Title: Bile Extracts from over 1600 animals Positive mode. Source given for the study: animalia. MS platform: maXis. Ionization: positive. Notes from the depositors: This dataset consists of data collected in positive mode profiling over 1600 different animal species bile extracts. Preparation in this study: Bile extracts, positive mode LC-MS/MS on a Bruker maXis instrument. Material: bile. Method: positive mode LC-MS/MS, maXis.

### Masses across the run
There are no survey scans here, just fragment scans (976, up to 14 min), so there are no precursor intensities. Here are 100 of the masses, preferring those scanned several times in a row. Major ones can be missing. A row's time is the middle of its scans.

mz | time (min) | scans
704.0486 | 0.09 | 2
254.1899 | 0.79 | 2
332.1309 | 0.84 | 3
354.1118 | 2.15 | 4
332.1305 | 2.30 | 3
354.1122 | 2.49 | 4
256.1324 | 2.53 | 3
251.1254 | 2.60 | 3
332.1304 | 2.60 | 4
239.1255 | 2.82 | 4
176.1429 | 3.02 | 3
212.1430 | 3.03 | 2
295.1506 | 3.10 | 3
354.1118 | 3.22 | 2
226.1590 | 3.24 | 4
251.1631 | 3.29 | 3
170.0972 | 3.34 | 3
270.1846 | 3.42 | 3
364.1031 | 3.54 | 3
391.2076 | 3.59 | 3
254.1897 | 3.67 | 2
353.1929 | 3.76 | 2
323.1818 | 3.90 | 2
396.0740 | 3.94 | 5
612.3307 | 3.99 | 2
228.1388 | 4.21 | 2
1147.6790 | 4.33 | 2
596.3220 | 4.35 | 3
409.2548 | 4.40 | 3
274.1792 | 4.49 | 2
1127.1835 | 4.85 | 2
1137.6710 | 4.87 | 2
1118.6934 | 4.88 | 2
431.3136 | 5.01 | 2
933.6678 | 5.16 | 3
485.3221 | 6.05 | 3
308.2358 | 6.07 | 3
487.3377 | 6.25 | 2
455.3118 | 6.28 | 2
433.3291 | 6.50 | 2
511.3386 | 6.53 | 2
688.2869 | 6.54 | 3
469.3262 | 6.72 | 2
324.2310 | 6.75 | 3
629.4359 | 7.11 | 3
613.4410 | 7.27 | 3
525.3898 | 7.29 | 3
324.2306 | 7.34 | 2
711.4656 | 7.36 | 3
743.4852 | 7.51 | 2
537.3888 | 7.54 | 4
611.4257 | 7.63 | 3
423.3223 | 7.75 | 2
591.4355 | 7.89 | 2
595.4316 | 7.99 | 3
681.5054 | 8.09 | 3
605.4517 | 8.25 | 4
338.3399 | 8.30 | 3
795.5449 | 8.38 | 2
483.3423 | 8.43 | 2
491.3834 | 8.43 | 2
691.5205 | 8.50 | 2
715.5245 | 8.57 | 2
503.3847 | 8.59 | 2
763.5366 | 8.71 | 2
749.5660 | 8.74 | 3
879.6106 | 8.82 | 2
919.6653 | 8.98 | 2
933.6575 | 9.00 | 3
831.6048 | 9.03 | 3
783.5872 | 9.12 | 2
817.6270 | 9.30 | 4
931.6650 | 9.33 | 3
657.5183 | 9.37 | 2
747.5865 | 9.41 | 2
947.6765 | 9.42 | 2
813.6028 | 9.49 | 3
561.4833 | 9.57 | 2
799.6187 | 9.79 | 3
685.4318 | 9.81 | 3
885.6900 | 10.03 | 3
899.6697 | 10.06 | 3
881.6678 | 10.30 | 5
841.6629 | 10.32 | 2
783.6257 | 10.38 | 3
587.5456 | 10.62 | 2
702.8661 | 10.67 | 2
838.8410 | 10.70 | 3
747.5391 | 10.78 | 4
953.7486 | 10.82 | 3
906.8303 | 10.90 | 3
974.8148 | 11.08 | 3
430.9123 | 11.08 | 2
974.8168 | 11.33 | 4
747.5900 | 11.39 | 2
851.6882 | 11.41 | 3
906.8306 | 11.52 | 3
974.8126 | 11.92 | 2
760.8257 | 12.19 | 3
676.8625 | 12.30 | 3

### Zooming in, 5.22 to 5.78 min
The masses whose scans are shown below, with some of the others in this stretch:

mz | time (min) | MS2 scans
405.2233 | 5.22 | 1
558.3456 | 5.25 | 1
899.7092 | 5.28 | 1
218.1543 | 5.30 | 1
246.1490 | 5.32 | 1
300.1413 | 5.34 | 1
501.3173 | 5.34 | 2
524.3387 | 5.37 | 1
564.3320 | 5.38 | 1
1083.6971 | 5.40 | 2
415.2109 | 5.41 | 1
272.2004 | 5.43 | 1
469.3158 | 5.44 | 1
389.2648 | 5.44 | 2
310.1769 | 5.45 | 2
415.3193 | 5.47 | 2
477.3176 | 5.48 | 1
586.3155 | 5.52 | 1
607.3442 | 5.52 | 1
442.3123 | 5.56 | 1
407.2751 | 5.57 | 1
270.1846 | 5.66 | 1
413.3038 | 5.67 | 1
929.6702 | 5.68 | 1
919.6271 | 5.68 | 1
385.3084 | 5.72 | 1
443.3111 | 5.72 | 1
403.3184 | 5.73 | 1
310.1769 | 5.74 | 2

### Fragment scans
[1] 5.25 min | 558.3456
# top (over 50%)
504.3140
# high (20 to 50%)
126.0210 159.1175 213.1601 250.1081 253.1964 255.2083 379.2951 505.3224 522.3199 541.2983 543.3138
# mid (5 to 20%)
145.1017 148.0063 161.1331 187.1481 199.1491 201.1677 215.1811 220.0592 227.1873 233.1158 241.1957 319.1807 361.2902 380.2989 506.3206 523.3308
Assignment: Ion C29H52NO7S+, likely [M+H]+ of C29H51NO7S; structure open. Likely class: Steroids and steroid derivatives.
Peak formulas, by exact mass:
126.0210: C2H8NO3S+
145.1017: C11H13+
148.0063: C4H6NO3S+
159.1175: C12H15+
161.1331: C12H17+
187.1481: C14H19+
199.1491: C15H19+
201.1677: C12H25S+
220.0592: C11H10NO4+
233.1158: C14H17O3+
255.2083: C19H27+
504.3140: C29H46NO4S+ (3 H2O lost)
522.3199: C29H48NO5S+ (2 H2O lost)
Candidates for C29H51NO7S [M+H]+, with the chance of each:
CC(CCCC(C)C1CCC2C3C(O)CC4CC(O)CCC4(C)C3CC(O)C12C)C(=O)NCCS(=O)(=O)O (0.07)
CC(CCCC(C)C1CCC2C3C(O)CC4CC(O)CC(O)C4(C)C3CCC12C)C(=O)NCCS(=O)(=O)O (0.04)
other (0.89)

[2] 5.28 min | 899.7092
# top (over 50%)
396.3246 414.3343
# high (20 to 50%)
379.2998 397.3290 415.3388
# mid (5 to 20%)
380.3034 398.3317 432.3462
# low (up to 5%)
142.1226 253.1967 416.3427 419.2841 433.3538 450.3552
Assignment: Ion C54H95N2O8+, likely [2M+H]+ of C27H47NO4; structure open. Likely class: Steroids and steroid derivatives. Another ion of the same compound would help confirm this.
Peak formulas, by exact mass:
379.2998: C27H39O+
396.3246: C27H42NO+
414.3343: C27H44NO2+
432.3462: C27H46NO3+

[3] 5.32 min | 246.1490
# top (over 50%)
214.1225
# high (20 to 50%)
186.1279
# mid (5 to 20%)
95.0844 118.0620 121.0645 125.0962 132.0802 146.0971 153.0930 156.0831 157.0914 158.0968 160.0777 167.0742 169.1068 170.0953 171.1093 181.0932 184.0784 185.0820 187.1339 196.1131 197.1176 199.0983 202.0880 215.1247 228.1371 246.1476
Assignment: Tentative composition C15H20NO2+.
Peak formulas, by exact mass:
95.0844: C7H11+
121.0645: C8H9O+
125.0962: C8H13O+
132.0802: C9H10N+
146.0971: C10H12N+
158.0968: C11H12N+ (C4H8O2 lost)
170.0953: C12H12N+ (C3H8O2 lost)
186.1279: C13H16N+ (C2H4O2 lost)
196.1131: C14H14N+
214.1225: C14H16NO+ (CH4O lost)
228.1371: C15H18NO+ (H2O lost)
246.1476: C15H20NO2+ (precursor)

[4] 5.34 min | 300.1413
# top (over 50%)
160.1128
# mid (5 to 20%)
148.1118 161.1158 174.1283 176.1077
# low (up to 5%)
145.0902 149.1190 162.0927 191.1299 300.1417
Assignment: Small ions: 160.1128 C11H14N+, 148.1118 C10H14N+. Tentative formulas, best first: C14H22NO6+, score 0.40. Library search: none.

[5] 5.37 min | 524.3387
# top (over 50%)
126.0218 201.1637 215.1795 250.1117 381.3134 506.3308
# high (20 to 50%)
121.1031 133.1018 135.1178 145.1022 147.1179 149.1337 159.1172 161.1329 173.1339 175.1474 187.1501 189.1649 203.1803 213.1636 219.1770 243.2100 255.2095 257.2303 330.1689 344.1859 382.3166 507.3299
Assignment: [M+H-H2O]+ of C29H51NO6S; a weak lead is 3alpha,7alpha-dihydroxy-5beta-cholestan-26-oyl taurine, CC(CCCC(C)C1CCC2C3C(O)CC4CC(O)CCC4(C)C3CCC12C)C(=O)NCCS(=O)(=O)O or something close to it. Likely class: Steroids and steroid derivatives.
Peak formulas, by exact mass:
126.0218: C2H8NO3S+
133.1018: C10H13+
135.1178: C10H15+
145.1022: C11H13+
147.1179: C11H15+
149.1337: C11H17+
159.1172: C12H15+
161.1329: C12H17+
175.1474: C13H19+
187.1501: C11H23S+
189.1649: C14H21+
201.1637: C15H21+
203.1803: C15H23+
213.1636: C16H21+
215.1795: C16H23+
219.1770: C12H27OS+
243.2100: C18H27+
250.1117: C10H20NO4S+
255.2095: C19H27+
257.2303: C16H33S+
344.1859: C17H30NO4S+
381.3134: C27H41O+
506.3308: C29H48NO4S+ (H2O lost)
Candidates for C29H51NO6S [M+H-H2O]+, with the chance of each:
3alpha,7alpha-dihydroxy-5beta-cholestan-26-oyl taurine, CC(CCCC(C)C1CCC2C3C(O)CC4CC(O)CCC4(C)C3CCC12C)C(=O)NCCS(=O)(=O)O (0.41)
other (0.59)

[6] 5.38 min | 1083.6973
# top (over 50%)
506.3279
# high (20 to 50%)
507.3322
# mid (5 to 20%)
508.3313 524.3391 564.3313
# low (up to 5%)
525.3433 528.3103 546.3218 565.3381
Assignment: Comes out with scan 5, and the two masses fit one molecule, C29H51NO6S, as [M+H-H2O]+ there and [2M+H]+ here. So this ion is probably C58H103N2O12S2+.

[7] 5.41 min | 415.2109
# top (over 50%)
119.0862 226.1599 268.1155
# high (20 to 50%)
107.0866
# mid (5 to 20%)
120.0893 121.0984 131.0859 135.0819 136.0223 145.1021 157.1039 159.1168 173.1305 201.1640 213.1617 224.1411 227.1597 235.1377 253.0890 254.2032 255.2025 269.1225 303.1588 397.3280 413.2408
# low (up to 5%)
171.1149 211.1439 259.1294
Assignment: Ion formula C24H31O6+; adduct and structure open. This scan alone may not settle the call.

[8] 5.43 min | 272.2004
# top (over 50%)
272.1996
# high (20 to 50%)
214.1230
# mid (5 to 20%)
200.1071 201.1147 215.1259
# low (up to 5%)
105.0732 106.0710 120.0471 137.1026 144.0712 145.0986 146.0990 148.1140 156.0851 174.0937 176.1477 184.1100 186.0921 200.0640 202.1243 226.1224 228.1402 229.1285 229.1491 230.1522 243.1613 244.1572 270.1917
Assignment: Tentative composition C18H26NO+.
Peak formulas, by exact mass:
186.0921: C12H12NO+ (C6H14 lost)
200.1071: C13H14NO+ (C5H12 lost)
214.1230: C14H16NO+ (C4H10 lost)
230.1522: C15H20NO+ (C3H6 lost)
272.1996: C18H26NO+ (precursor)

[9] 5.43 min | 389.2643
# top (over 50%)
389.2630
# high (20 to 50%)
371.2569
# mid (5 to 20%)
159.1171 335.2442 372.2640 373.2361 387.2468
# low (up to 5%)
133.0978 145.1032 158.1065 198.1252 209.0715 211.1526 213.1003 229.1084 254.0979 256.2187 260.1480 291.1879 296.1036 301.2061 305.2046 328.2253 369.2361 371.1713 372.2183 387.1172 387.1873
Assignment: Neutral losses: H2O to 371.2569. Tentative formulas, best first: C19H37N2O6+, score 0.63. Top candidate: [M+H]+ of C19H36N2O6. Under C19H37N2O6+: fragment formulas: 373.2361 C18H33N2O6+, 371.2569 C19H35N2O5+, 335.2442 C17H35O6+, 305.2046 C14H29N2O5+, 260.1480 C12H22NO5+, 229.1084 C11H17O5+, 213.1003 C13H13N2O+, 159.1171 C12H15+, 133.0978 C5H13N2O2+. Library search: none.

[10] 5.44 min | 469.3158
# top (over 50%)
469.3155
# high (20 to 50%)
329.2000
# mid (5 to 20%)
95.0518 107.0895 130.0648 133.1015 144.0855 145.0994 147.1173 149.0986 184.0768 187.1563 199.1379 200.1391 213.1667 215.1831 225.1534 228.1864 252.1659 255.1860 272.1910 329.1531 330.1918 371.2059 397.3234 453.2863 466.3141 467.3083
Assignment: Small ions: 147.1173 C11H15+, 133.1015 C10H13+. Formula: undetermined. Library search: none.

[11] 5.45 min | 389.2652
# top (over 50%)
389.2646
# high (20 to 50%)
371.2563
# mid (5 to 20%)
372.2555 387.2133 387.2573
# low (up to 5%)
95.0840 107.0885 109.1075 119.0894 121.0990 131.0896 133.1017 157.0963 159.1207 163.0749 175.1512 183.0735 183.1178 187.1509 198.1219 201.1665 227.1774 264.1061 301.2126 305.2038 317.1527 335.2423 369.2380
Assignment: Tentative composition C24H37O4+. This scan alone may not settle the call.
Peak formulas, by exact mass:
95.0840: C7H11+
133.1017: C10H13+
163.0749: C10H11O2+
183.1178: C14H15+
227.1774: C17H23+
371.2563: C24H35O3+ (H2O lost)

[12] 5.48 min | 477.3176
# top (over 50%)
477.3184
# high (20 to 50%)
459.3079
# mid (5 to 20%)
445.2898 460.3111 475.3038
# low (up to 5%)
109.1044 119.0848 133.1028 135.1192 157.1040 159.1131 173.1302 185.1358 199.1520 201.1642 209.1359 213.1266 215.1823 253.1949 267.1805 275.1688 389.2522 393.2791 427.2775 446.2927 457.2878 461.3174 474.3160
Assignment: Tentative composition C26H46NaO6+.
Peak formulas, by exact mass:
119.0848: C9H11+
253.1949: C19H25+
445.2898: C25H42NaO5+ (CH4O lost)
459.3079: C26H44NaO5+ (H2O lost)
477.3184: C26H46NaO6+ (precursor)

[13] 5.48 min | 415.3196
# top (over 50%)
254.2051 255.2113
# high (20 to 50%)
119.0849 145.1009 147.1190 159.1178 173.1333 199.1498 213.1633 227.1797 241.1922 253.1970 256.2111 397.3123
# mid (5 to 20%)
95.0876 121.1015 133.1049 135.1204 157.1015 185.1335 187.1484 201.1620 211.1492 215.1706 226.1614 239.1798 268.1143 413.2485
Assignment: Ion C27H43O3+, likely [M+H-2H2O]+ of C27H46O5; structure open. Likely class: Steroids and steroid derivatives.
Peak formulas, by exact mass:
119.0849: C9H11+
121.1015: C9H13+
145.1009: C11H13+
157.1015: C12H13+
159.1178: C12H15+
173.1333: C13H17+
185.1335: C14H17+
187.1484: C14H19+
201.1620: C15H21+
211.1492: C16H19+
213.1633: C16H21+
227.1797: C17H23+
239.1798: C18H23+
253.1970: C19H25+
255.2113: C19H27+
397.3123: C27H41O2+ (H2O lost)
Candidates for C27H46O5 [M+H-2H2O]+, with the chance of each:
CC(CCCC(C)C1C(O)CC2C3C(O)CC4CC(O)CCC4(C)C3CCC21C)C(=O)O (0.28)
trihydroxycholestanoic acid, CC(CCCC(C)C1CCC2C3C(O)CC4CC(O)CCC4(C)C3CC(O)C12C)C(=O)O (0.11)
CC(CCCC(C)C1CC(O)C2C3C(O)CC4CC(O)CCC4(C)C3CCC12C)C(=O)O (0.05)
1beta,3alpha,7alpha-trihydroxy-5beta-cholestan-26-oic acid, CC(CCCC(C)C1CCC2C3C(O)CC4CC(O)CC(O)C4(C)C3CCC12C)C(=O)O (0.03)
other (0.53)

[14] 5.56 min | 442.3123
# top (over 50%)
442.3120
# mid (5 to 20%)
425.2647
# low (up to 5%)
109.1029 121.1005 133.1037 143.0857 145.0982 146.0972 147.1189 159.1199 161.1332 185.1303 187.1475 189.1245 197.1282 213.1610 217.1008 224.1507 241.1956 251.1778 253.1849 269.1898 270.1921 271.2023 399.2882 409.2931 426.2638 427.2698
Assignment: Small ions: 161.1332 C12H17+, 143.0857 C11H11+. Formula: undetermined. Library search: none.

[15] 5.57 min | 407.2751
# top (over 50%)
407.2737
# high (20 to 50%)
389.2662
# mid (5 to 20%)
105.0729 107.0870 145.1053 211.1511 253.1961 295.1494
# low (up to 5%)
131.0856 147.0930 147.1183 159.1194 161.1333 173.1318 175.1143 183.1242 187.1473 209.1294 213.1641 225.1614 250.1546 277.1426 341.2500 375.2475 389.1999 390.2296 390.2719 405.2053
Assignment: Neutral losses: H2O to 389.2662, CH4O to 375.2475. Small ions: 131.0856 C10H11+. Formula: undetermined. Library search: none.

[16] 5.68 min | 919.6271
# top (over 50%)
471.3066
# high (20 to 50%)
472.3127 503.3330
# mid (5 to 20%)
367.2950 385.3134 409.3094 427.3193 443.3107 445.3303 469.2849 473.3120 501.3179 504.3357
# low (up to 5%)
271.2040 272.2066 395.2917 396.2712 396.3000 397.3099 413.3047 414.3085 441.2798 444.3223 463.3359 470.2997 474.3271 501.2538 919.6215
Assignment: Ion formula C54H88NaO10+; adduct and structure open. This scan alone may not settle the call.
Peak formulas, by exact mass:
367.2950: C24H40NaO+
919.6215: C54H88NaO10+ (precursor)

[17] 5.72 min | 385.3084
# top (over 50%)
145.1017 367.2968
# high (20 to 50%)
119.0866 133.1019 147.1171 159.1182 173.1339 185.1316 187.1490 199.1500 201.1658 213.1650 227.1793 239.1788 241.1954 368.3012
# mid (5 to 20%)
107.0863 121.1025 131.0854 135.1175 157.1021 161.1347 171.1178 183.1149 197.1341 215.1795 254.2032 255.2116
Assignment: Ion C26H41O2+, likely [M+H-2H2O]+ of C26H44O4; structure open.
Peak formulas, by exact mass:
107.0863: C8H11+
119.0866: C9H11+
121.1025: C9H13+
131.0854: C10H11+
133.1019: C10H13+
135.1175: C10H15+
145.1017: C11H13+
147.1171: C11H15+
157.1021: C12H13+
171.1178: C13H15+
173.1339: C13H17+
183.1149: C14H15+
185.1316: C14H17+
187.1490: C14H19+
213.1650: C16H21+
215.1795: C16H23+
227.1793: C17H23+
239.1788: C18H23+
241.1954: C18H25+
255.2116: C19H27+
367.2968: C26H39O+ (H2O lost)
Candidates for C26H44O4 [M+H-2H2O]+, with the chance of each:
CCC(=O)CCC(C)C1CCC2C3C(O)CC4CC(O)CCC4(C)C3CC(O)C12C (0.06)
CC(=O)CCCC(C)C1CCC2C3C(O)CC4CC(O)CCC4(C)C3CC(O)C12C (in silico) (0.04)
other (0.90)

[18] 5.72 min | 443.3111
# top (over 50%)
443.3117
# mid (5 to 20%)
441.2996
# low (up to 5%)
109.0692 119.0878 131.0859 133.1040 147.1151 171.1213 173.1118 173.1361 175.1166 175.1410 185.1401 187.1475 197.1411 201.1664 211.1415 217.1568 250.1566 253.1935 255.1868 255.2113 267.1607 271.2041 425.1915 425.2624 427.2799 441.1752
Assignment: Tentative composition C28H43O4+. This scan alone may not settle the call.

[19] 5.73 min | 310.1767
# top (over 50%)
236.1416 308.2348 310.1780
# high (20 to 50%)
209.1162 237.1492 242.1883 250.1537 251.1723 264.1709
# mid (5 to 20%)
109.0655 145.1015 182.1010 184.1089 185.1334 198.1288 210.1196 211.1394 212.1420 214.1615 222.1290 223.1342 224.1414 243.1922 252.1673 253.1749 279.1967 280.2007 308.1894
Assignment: Tentatively Allylprodine, C=CCC1CN(C)CCC1(OC(=O)CC)c1ccccc1 (C18H25NO2, [M+Na]+).
Peak formulas, by exact mass:
109.0655: C7H9O+
145.1015: C11H13+
184.1089: C11H15NNa+
185.1334: C14H17+
198.1288: C14H16N+
222.1290: C16H16N+
264.1709: C17H23NNa+ (CH2O2 lost)
310.1780: C18H25NNaO2+ (precursor)
Candidates for C18H25NO2 [M+Na]+, with the chance of each:
Allylprodine, C=CCC1CN(C)CCC1(OC(=O)CC)c1ccccc1 (0.56)
other (0.44)

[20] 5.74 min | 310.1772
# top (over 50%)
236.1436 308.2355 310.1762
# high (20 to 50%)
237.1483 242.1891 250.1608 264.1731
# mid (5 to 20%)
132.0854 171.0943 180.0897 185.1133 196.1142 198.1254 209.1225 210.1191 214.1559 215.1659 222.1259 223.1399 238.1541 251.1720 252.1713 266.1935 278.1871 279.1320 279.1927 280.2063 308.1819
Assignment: Tentatively Allylprodine, C=CCC1CN(C)CCC1(OC(=O)CC)c1ccccc1 (C18H25NO2, [M+Na]+).
Peak formulas, by exact mass:
198.1254: C12H17NNa+
214.1559: C13H21NNa+ (C5H4O2 lost)
236.1436: C17H18N+
250.1608: C18H20N+
252.1713: C16H23NNa+ (C2H2O2 lost)
264.1731: C17H23NNa+ (CH2O2 lost)
310.1762: C18H25NNaO2+ (precursor)
Candidates for C18H25NO2 [M+Na]+, with the chance of each:
Allylprodine, C=CCC1CN(C)CCC1(OC(=O)CC)c1ccccc1 (0.56)
other (0.44)

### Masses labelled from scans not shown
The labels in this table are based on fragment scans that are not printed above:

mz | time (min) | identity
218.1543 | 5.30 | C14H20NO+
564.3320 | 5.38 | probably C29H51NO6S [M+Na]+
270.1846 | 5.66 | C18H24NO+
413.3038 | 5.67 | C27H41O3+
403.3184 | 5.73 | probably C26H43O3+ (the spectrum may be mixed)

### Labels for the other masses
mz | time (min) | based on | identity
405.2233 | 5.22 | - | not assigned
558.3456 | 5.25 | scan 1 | probably C29H51NO7S [M+H]+
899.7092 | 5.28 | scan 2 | probably C27H47NO4 [2M+H]+
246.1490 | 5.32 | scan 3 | tentatively C15H20NO2+
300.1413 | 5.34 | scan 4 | not assigned
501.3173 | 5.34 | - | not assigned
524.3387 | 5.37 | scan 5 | tentatively 3alpha,7alpha-dihydroxy-5beta-cholestan-26-oyl taurine or an isomer, C29H51NO6S [M+H-H2O]+
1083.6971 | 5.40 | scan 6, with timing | probably [2M+H]+ of the molecule that gives 524.3387 (C29H51NO6S)
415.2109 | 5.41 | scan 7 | probably C24H31O6+
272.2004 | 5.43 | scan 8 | tentatively C18H26NO+
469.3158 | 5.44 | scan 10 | not assigned
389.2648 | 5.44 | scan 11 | tentatively C24H37O4+
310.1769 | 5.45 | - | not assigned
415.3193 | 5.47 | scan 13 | probably C27H46O5 [M+H-2H2O]+
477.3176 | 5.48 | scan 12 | tentatively C26H46NaO6+
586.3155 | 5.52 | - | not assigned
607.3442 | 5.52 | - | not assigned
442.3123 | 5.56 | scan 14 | not assigned
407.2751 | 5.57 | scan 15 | not assigned
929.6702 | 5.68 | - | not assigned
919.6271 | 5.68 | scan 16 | probably C54H88NaO10+
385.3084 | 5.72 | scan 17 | probably C26H44O4 [M+H-2H2O]+
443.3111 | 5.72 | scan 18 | tentatively C28H43O4+
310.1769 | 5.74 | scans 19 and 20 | tentatively Allylprodine, C18H25NO2 [M+Na]+

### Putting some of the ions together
- At 5.37 min, 2 masses probably come from one molecule, tentatively 3alpha,7alpha-dihydroxy-5beta-cholestan-26-oyl taurine or an isomer (C29H51NO6S): 524.3387 [M+H-H2O]+ and 1083.6971 [2M+H]+.